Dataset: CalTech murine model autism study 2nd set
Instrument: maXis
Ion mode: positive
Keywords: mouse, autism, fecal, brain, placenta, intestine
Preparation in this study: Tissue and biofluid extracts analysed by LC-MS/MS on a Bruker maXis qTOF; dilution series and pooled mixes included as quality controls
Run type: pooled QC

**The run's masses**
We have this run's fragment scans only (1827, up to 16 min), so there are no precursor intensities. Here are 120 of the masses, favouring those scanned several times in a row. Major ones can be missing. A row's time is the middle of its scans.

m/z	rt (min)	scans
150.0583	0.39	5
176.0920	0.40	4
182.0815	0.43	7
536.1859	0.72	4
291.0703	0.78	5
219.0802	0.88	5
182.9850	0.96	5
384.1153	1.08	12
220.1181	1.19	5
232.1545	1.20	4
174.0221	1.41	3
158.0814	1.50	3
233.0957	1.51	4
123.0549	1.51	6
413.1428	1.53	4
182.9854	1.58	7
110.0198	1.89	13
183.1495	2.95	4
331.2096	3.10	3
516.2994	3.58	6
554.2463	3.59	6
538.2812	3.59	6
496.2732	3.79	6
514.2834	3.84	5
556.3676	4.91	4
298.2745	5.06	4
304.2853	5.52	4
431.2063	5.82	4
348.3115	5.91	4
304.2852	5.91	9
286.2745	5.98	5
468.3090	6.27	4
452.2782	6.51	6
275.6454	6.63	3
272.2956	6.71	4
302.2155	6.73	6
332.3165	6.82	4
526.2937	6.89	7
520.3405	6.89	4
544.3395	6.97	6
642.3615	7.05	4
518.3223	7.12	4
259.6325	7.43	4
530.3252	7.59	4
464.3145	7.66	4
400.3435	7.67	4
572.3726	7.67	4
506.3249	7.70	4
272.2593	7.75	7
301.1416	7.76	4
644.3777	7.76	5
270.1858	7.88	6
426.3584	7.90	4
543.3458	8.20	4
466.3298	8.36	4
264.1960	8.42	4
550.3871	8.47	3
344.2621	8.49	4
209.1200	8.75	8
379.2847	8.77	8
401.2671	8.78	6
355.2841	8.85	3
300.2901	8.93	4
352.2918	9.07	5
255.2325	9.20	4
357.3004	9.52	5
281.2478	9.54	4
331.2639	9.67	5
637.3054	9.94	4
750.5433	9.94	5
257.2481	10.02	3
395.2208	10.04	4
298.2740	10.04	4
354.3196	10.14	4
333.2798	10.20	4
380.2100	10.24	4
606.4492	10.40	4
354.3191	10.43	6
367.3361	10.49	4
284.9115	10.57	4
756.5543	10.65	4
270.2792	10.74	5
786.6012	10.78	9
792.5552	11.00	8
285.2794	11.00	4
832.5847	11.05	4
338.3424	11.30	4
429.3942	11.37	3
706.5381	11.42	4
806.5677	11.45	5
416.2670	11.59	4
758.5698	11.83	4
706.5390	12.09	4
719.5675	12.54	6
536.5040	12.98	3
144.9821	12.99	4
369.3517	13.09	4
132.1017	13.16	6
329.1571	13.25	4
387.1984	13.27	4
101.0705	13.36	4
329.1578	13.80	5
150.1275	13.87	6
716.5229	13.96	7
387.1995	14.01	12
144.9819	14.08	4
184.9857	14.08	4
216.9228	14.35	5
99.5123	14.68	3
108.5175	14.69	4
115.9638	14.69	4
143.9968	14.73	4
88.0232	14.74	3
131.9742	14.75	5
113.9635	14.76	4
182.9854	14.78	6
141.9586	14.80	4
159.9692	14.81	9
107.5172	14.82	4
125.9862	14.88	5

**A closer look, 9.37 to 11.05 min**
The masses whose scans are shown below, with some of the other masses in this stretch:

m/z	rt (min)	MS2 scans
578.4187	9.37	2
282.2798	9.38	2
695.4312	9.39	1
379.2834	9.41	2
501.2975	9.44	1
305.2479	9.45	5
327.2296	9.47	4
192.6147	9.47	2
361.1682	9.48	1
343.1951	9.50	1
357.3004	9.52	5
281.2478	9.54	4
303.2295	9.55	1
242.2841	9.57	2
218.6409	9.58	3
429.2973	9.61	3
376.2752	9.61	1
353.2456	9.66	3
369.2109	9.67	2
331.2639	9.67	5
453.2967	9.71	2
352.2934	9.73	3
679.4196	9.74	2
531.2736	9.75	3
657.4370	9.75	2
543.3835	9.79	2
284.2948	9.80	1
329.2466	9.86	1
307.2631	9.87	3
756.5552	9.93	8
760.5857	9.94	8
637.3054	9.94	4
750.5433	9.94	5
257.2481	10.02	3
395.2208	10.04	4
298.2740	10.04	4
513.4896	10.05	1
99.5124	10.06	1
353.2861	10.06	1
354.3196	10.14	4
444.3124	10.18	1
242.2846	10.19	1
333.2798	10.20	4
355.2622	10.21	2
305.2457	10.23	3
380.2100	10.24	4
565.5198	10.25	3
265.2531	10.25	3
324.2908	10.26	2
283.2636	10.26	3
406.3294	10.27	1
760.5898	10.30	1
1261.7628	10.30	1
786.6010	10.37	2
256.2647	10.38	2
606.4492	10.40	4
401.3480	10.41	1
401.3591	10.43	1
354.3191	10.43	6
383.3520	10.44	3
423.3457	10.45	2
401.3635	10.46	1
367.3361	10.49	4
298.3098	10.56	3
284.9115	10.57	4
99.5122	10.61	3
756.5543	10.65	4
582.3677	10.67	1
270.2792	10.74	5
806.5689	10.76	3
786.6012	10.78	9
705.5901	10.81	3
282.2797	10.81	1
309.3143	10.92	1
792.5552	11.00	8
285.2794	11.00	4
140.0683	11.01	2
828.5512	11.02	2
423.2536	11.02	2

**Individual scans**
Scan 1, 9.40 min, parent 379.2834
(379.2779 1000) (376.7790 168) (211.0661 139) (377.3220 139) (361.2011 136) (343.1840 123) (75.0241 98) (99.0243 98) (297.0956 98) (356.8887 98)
Unknown.

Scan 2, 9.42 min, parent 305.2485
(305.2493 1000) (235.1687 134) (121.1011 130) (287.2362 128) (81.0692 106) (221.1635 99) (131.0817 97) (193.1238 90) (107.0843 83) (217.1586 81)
The ion is C20H33O2+.

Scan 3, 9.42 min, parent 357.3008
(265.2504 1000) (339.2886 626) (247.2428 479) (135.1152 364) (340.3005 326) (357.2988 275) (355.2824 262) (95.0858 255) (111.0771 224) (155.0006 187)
The ion is C21H41O4+.

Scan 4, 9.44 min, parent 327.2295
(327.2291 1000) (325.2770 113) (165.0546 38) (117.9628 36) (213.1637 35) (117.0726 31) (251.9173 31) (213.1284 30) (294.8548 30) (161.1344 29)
The ion is C20H32NaO2+. Another ion of the same compound would help confirm this.

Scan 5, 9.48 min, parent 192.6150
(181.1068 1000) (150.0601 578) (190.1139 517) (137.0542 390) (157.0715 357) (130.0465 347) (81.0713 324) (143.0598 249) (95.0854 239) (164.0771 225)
No annotation.

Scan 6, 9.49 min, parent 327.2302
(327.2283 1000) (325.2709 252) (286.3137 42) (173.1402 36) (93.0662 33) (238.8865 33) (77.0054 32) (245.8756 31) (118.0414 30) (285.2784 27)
The ion is C20H32NaO2+. Another ion of the same compound would help confirm this.

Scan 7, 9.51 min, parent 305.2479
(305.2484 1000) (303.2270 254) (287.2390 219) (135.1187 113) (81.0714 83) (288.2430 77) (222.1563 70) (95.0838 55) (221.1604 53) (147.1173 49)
Best ion formula, uncertain: C20H33O2+.

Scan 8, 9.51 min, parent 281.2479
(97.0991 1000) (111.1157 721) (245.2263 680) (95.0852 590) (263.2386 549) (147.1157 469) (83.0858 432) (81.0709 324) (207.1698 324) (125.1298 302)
The ion is C18H33O2+.

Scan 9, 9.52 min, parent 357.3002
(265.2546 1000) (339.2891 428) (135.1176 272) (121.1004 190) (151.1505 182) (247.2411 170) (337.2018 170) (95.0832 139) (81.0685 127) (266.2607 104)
The ion is C21H41O4+. A better scan would help confirm this.

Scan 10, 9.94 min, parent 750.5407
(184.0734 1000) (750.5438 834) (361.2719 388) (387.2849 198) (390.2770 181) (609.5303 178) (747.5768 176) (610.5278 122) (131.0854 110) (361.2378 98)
Best ion formula, uncertain: C43H77NO7P+. A better scan would help confirm this. Estimated probability 0.86.
Peak formulas, by exact mass: 131.0854 C10H11+; 184.0734 C5H15NO4P+; 361.2378 C22H33O4+; 390.2770 C20H41NO4P+; 750.5438 precursor

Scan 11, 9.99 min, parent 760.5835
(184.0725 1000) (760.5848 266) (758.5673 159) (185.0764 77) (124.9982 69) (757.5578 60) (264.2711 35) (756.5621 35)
phosphatidylcholine; PC 34:1; C42H82NO8P; [M+H]+.
Peak formulas, by exact mass: 184.0725 C5H15NO4P+; 760.5848 precursor

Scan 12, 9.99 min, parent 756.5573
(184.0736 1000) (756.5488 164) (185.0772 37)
Lipid: PC 34:3 (C42H78NO8P, [M+H]+).
Peak formulas, by exact mass: 184.0736 C5H15NO4P+; 756.5488 precursor

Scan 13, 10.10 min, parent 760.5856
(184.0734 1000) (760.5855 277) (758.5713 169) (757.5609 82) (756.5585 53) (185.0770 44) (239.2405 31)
Fragments are those of a phosphatidylcholine. Mass fits PC 34:1, C42H82NO8P, as [M+H]+.
Peak formulas, by exact mass: 184.0734 C5H15NO4P+; 760.5855 precursor

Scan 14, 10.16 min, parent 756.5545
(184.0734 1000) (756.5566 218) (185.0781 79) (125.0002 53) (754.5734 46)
PC 34:3, C42H78NO8P, [M+H]+; phosphatidylcholine by its class-specific fragments.
Peak formulas, by exact mass: 125.0002 C2H6O4P+; 184.0734 C5H15NO4P+; 756.5566 precursor

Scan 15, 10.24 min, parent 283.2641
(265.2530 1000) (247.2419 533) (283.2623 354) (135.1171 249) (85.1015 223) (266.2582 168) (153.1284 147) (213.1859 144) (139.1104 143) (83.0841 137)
The ion is C18H35O2+. Estimated probability 1.00.
Peak formulas, by exact mass: 85.1015 C6H13+; 135.1171 C10H15+; 153.1284 C10H17O+; 213.1859 C13H25O2+; 247.2419 C18H31+; 265.2530 C18H33O+; 283.2623 precursor

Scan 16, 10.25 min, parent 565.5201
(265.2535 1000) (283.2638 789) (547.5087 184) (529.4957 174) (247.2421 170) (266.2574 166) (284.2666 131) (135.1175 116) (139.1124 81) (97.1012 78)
The ion is C36H69O4+. Estimated probability 1.00. Likely class: Fatty Acyls.
Peak formulas, by exact mass: 97.1012 C7H13+; 135.1175 C10H15+; 139.1124 C9H15O+; 247.2421 C18H31+; 265.2535 C18H33O+; 283.2638 C18H35O2+; 529.4957 C36H65O2+; 547.5087 C36H67O3+

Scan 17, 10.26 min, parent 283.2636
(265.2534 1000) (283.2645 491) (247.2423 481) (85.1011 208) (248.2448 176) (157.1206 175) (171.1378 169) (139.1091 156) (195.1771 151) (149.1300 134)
The ion is C18H35O2+. Estimated probability 1.00.
Peak formulas, by exact mass: 85.1011 C6H13+; 171.1378 C10H19O2+; 247.2423 C18H31+; 265.2534 C18H33O+; 283.2645 precursor

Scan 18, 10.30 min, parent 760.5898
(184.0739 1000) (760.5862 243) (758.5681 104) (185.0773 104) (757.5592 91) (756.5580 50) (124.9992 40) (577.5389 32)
Level 3: PC 34:1 | C42H82NO8P | [M+H]+.
Peak formulas, by exact mass: 124.9992 C2H6O4P+; 184.0739 C5H15NO4P+; 760.5862 precursor

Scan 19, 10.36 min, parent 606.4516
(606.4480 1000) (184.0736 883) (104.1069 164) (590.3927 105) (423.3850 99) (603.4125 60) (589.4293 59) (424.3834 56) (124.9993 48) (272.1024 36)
[M+H]+ of LPC 24:1, C32H64NO7P (rule-based lipid annotation).
Peak formulas, by exact mass: 104.1069 C5H14NO+; 124.9993 C2H6O4P+; 184.0736 C5H15NO4P+; 423.3850 C27H51O3+; 606.4480 precursor

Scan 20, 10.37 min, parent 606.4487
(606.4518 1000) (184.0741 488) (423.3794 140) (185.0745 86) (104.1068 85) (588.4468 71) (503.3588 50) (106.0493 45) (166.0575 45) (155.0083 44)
Level 3: LPC 24:1 | C32H64NO7P | [M+H]+.
Peak formulas, by exact mass: 104.1068 C5H14NO+; 106.0493 C3H8NO3+; 184.0741 C5H15NO4P+; 606.4518 precursor

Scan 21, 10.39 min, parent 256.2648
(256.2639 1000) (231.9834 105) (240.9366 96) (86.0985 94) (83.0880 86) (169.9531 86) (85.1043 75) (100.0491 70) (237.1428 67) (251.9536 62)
Best ion formula, uncertain: C16H34NO+. A better scan would help confirm this.

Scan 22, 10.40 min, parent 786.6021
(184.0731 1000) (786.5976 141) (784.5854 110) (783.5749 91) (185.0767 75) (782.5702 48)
[M+H]+ of PC 36:2, C44H84NO8P (rule-based lipid annotation).
Peak formulas, by exact mass: 184.0731 C5H15NO4P+; 786.5976 precursor

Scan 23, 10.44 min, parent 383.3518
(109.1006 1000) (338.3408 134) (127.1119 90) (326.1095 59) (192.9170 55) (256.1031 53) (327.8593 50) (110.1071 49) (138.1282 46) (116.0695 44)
The ion is C24H47O3+. Estimated probability 0.97.
Peak formulas, by exact mass: 109.1006 C8H13+; 127.1119 C8H15O+

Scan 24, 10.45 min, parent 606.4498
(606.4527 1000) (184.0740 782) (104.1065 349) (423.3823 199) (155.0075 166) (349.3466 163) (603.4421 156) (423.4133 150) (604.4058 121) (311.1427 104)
lysophosphatidylcholine; LPC 24:1; C32H64NO7P; [M+H]+. Double-bond position and branching are not determined.
Peak formulas, by exact mass: 104.1065 C5H14NO+; 184.0740 C5H15NO4P+; 349.3466 C24H45O+; 423.3823 C27H51O3+; 606.4527 precursor

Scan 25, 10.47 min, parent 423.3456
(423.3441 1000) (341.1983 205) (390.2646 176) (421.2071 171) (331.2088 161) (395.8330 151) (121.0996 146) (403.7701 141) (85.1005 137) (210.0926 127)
Best ion formula, uncertain: C24H48NaO4+. Another ion of the same compound would help confirm this. Some main peaks are unassigned, so the spectrum may be mixed.

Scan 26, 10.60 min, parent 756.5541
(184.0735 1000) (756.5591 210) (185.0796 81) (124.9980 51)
PC 34:3, C42H78NO8P, [M+H]+; phosphatidylcholine by its class-specific fragments.
Peak formulas, by exact mass: 184.0735 C5H15NO4P+; 756.5591 precursor

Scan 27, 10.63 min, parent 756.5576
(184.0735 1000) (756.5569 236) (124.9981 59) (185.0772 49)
Level 3: PC 34:3 | C42H78NO8P | [M+H]+.
Peak formulas, by exact mass: 184.0735 C5H15NO4P+; 756.5569 precursor

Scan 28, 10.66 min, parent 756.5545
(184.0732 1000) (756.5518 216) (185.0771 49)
Fragments are those of a phosphatidylcholine. Mass fits PC 34:3, C42H78NO8P, as [M+H]+.
Peak formulas, by exact mass: 184.0732 C5H15NO4P+; 756.5518 precursor

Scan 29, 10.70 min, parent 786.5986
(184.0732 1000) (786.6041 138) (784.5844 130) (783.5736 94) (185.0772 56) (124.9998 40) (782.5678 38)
Lipid: PC 36:2 (C44H84NO8P, [M+H]+). Only the total of carbons and double bonds is known.
Peak formulas, by exact mass: 184.0732 C5H15NO4P+; 786.6041 precursor

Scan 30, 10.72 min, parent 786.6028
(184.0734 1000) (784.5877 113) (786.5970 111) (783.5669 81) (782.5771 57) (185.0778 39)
Level 3: PC 36:2 | C44H84NO8P | [M+H]+.
Peak formulas, by exact mass: 184.0734 C5H15NO4P+; 786.5970 precursor

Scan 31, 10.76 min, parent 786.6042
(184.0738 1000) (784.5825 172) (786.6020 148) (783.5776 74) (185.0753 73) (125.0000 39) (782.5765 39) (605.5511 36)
PC 36:2, C44H84NO8P, [M+H]+; phosphatidylcholine by its class-specific fragments. Only the total of carbons and double bonds is known.
Peak formulas, by exact mass: 184.0738 C5H15NO4P+; 786.6020 precursor

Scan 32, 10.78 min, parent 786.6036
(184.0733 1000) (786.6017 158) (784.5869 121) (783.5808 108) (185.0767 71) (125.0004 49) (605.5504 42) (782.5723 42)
Fragments are those of a phosphatidylcholine. Mass fits PC 36:2, C44H84NO8P, as [M+H]+.
Peak formulas, by exact mass: 125.0004 C2H6O4P+; 184.0733 C5H15NO4P+; 605.5504 C39H73O4+; 786.6017 precursor

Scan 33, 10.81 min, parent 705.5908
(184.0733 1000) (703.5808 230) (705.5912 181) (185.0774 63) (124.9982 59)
sphingomyelin; SM 34:0;O2; C39H81N2O6P; [M+H]+. Sum composition; the individual chains are not resolved.
Peak formulas, by exact mass: 124.9982 C4HN2O3+; 184.0733 C5H15NO4P+; 705.5912 precursor

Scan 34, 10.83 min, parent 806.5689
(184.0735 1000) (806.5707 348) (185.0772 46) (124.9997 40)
Level 3: PC 38:6 | C46H80NO8P | [M+H]+.
Peak formulas, by exact mass: 124.9997 C2H6O4P+; 184.0735 C5H15NO4P+; 806.5707 precursor

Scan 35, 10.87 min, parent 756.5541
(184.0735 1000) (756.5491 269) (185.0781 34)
Likely formula C42H78NO8P ([M+H]+, ion C42H79NO8P+). A better scan would help confirm this. Estimated probability 0.88.
Peak formulas, by exact mass: 184.0735 C5H15NO4P+; 756.5491 precursor

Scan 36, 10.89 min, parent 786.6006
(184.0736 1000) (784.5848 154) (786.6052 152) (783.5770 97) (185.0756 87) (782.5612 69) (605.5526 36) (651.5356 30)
PC 36:2, C44H84NO8P, [M+H]+; phosphatidylcholine by its class-specific fragments.
Peak formulas, by exact mass: 184.0736 C5H15NO4P+; 786.6052 precursor

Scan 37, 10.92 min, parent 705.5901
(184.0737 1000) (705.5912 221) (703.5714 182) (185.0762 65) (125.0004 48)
SM 34:0;O2, C39H81N2O6P, [M+H]+; sphingomyelin by its class-specific fragments. Only the total of carbons and double bonds is known.
Peak formulas, by exact mass: 125.0004 C2H6O4P+; 184.0737 C5H15NO4P+; 705.5912 precursor

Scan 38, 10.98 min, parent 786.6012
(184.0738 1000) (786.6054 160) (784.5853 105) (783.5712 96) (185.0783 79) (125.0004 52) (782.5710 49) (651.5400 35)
Lipid: PC 36:2 (C44H84NO8P, [M+H]+).
Peak formulas, by exact mass: 125.0004 C2H6O4P+; 184.0738 C5H15NO4P+; 786.6054 precursor

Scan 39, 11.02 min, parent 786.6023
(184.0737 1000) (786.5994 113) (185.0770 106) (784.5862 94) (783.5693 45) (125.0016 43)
Level 3: PC 36:2 | C44H84NO8P | [M+H]+. Only the total of carbons and double bonds is known.
Peak formulas, by exact mass: 184.0737 C5H15NO4P+; 786.5994 precursor

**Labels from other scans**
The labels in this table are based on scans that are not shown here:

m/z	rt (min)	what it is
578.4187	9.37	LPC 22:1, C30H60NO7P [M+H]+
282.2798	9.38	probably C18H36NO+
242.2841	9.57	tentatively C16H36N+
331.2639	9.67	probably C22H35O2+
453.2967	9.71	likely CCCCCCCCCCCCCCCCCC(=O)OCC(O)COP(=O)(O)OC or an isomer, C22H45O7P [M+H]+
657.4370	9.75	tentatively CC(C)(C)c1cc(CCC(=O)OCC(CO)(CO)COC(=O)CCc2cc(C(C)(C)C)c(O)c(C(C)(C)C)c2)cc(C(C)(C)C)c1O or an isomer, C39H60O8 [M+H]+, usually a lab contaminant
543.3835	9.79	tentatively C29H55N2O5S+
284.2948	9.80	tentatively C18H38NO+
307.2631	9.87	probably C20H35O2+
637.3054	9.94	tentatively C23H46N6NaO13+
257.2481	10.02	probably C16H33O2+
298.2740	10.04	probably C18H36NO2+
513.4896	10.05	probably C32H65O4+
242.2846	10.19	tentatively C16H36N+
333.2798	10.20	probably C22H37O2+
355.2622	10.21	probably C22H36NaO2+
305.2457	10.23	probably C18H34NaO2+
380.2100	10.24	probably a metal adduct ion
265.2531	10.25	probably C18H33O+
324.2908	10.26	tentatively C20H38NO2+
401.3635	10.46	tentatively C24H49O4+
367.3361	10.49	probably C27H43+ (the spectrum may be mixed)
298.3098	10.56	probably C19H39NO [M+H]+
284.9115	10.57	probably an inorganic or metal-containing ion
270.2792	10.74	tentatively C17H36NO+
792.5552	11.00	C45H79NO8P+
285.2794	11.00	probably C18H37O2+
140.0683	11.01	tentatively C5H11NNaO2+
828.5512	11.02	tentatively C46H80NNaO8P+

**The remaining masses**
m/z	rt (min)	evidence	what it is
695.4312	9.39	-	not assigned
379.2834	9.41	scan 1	not assigned
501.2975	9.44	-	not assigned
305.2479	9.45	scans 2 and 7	probably C20H33O2+
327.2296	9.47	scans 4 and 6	probably C20H32NaO2+
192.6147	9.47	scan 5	not assigned
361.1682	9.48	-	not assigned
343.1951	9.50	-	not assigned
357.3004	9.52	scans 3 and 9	probably C21H41O4+
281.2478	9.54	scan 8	probably C18H33O2+
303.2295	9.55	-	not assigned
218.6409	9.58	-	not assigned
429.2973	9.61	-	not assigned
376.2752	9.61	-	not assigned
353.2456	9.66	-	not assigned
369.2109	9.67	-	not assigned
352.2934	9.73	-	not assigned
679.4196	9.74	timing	probably [M+Na]+ of the molecule that gives 657.4370 (C39H60O8), usually a lab contaminant
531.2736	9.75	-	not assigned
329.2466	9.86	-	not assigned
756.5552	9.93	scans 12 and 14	PC 34:3, C42H78NO8P [M+H]+
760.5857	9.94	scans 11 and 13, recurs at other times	PC 34:1, C42H82NO8P [M+H]+ (perhaps background, or a peak's tail)
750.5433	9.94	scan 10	tentatively C43H77NO7P+
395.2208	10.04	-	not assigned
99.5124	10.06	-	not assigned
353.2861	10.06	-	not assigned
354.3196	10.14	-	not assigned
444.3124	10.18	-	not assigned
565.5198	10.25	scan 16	C36H69O4+
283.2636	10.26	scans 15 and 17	C18H35O2+
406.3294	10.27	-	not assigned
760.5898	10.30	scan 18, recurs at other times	PC 34:1, C42H82NO8P [M+H]+ (perhaps background, or a peak's tail)
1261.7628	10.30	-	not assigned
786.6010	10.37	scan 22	PC 36:2, C44H84NO8P [M+H]+
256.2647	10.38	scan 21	tentatively C16H34NO+
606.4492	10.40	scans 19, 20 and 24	LPC 24:1, C32H64NO7P [M+H]+
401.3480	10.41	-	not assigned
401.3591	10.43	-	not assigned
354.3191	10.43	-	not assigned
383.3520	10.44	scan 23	C24H47O3+
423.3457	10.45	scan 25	tentatively C24H48NaO4+ (the spectrum may be mixed)
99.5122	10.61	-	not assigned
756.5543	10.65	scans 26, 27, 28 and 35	PC 34:3, C42H78NO8P [M+H]+
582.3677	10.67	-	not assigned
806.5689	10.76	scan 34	PC 38:6, C46H80NO8P [M+H]+
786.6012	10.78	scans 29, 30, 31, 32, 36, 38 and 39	PC 36:2, C44H84NO8P [M+H]+
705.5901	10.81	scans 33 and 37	SM 34:0;O2, C39H81N2O6P [M+H]+
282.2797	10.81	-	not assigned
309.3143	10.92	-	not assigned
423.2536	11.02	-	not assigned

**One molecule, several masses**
- At 9.75 min, 2 masses probably come from one molecule, tentatively CC(C)(C)c1cc(CCC(=O)OCC(CO)(CO)COC(=O)CCc2cc(C(C)(C)C)c(O)c(C(C)(C)C)c2)cc(C(C)(C)C)c1O or an isomer (C39H60O8), usually a lab contaminant: 657.4370 [M+H]+ and 679.4196 [M+Na]+.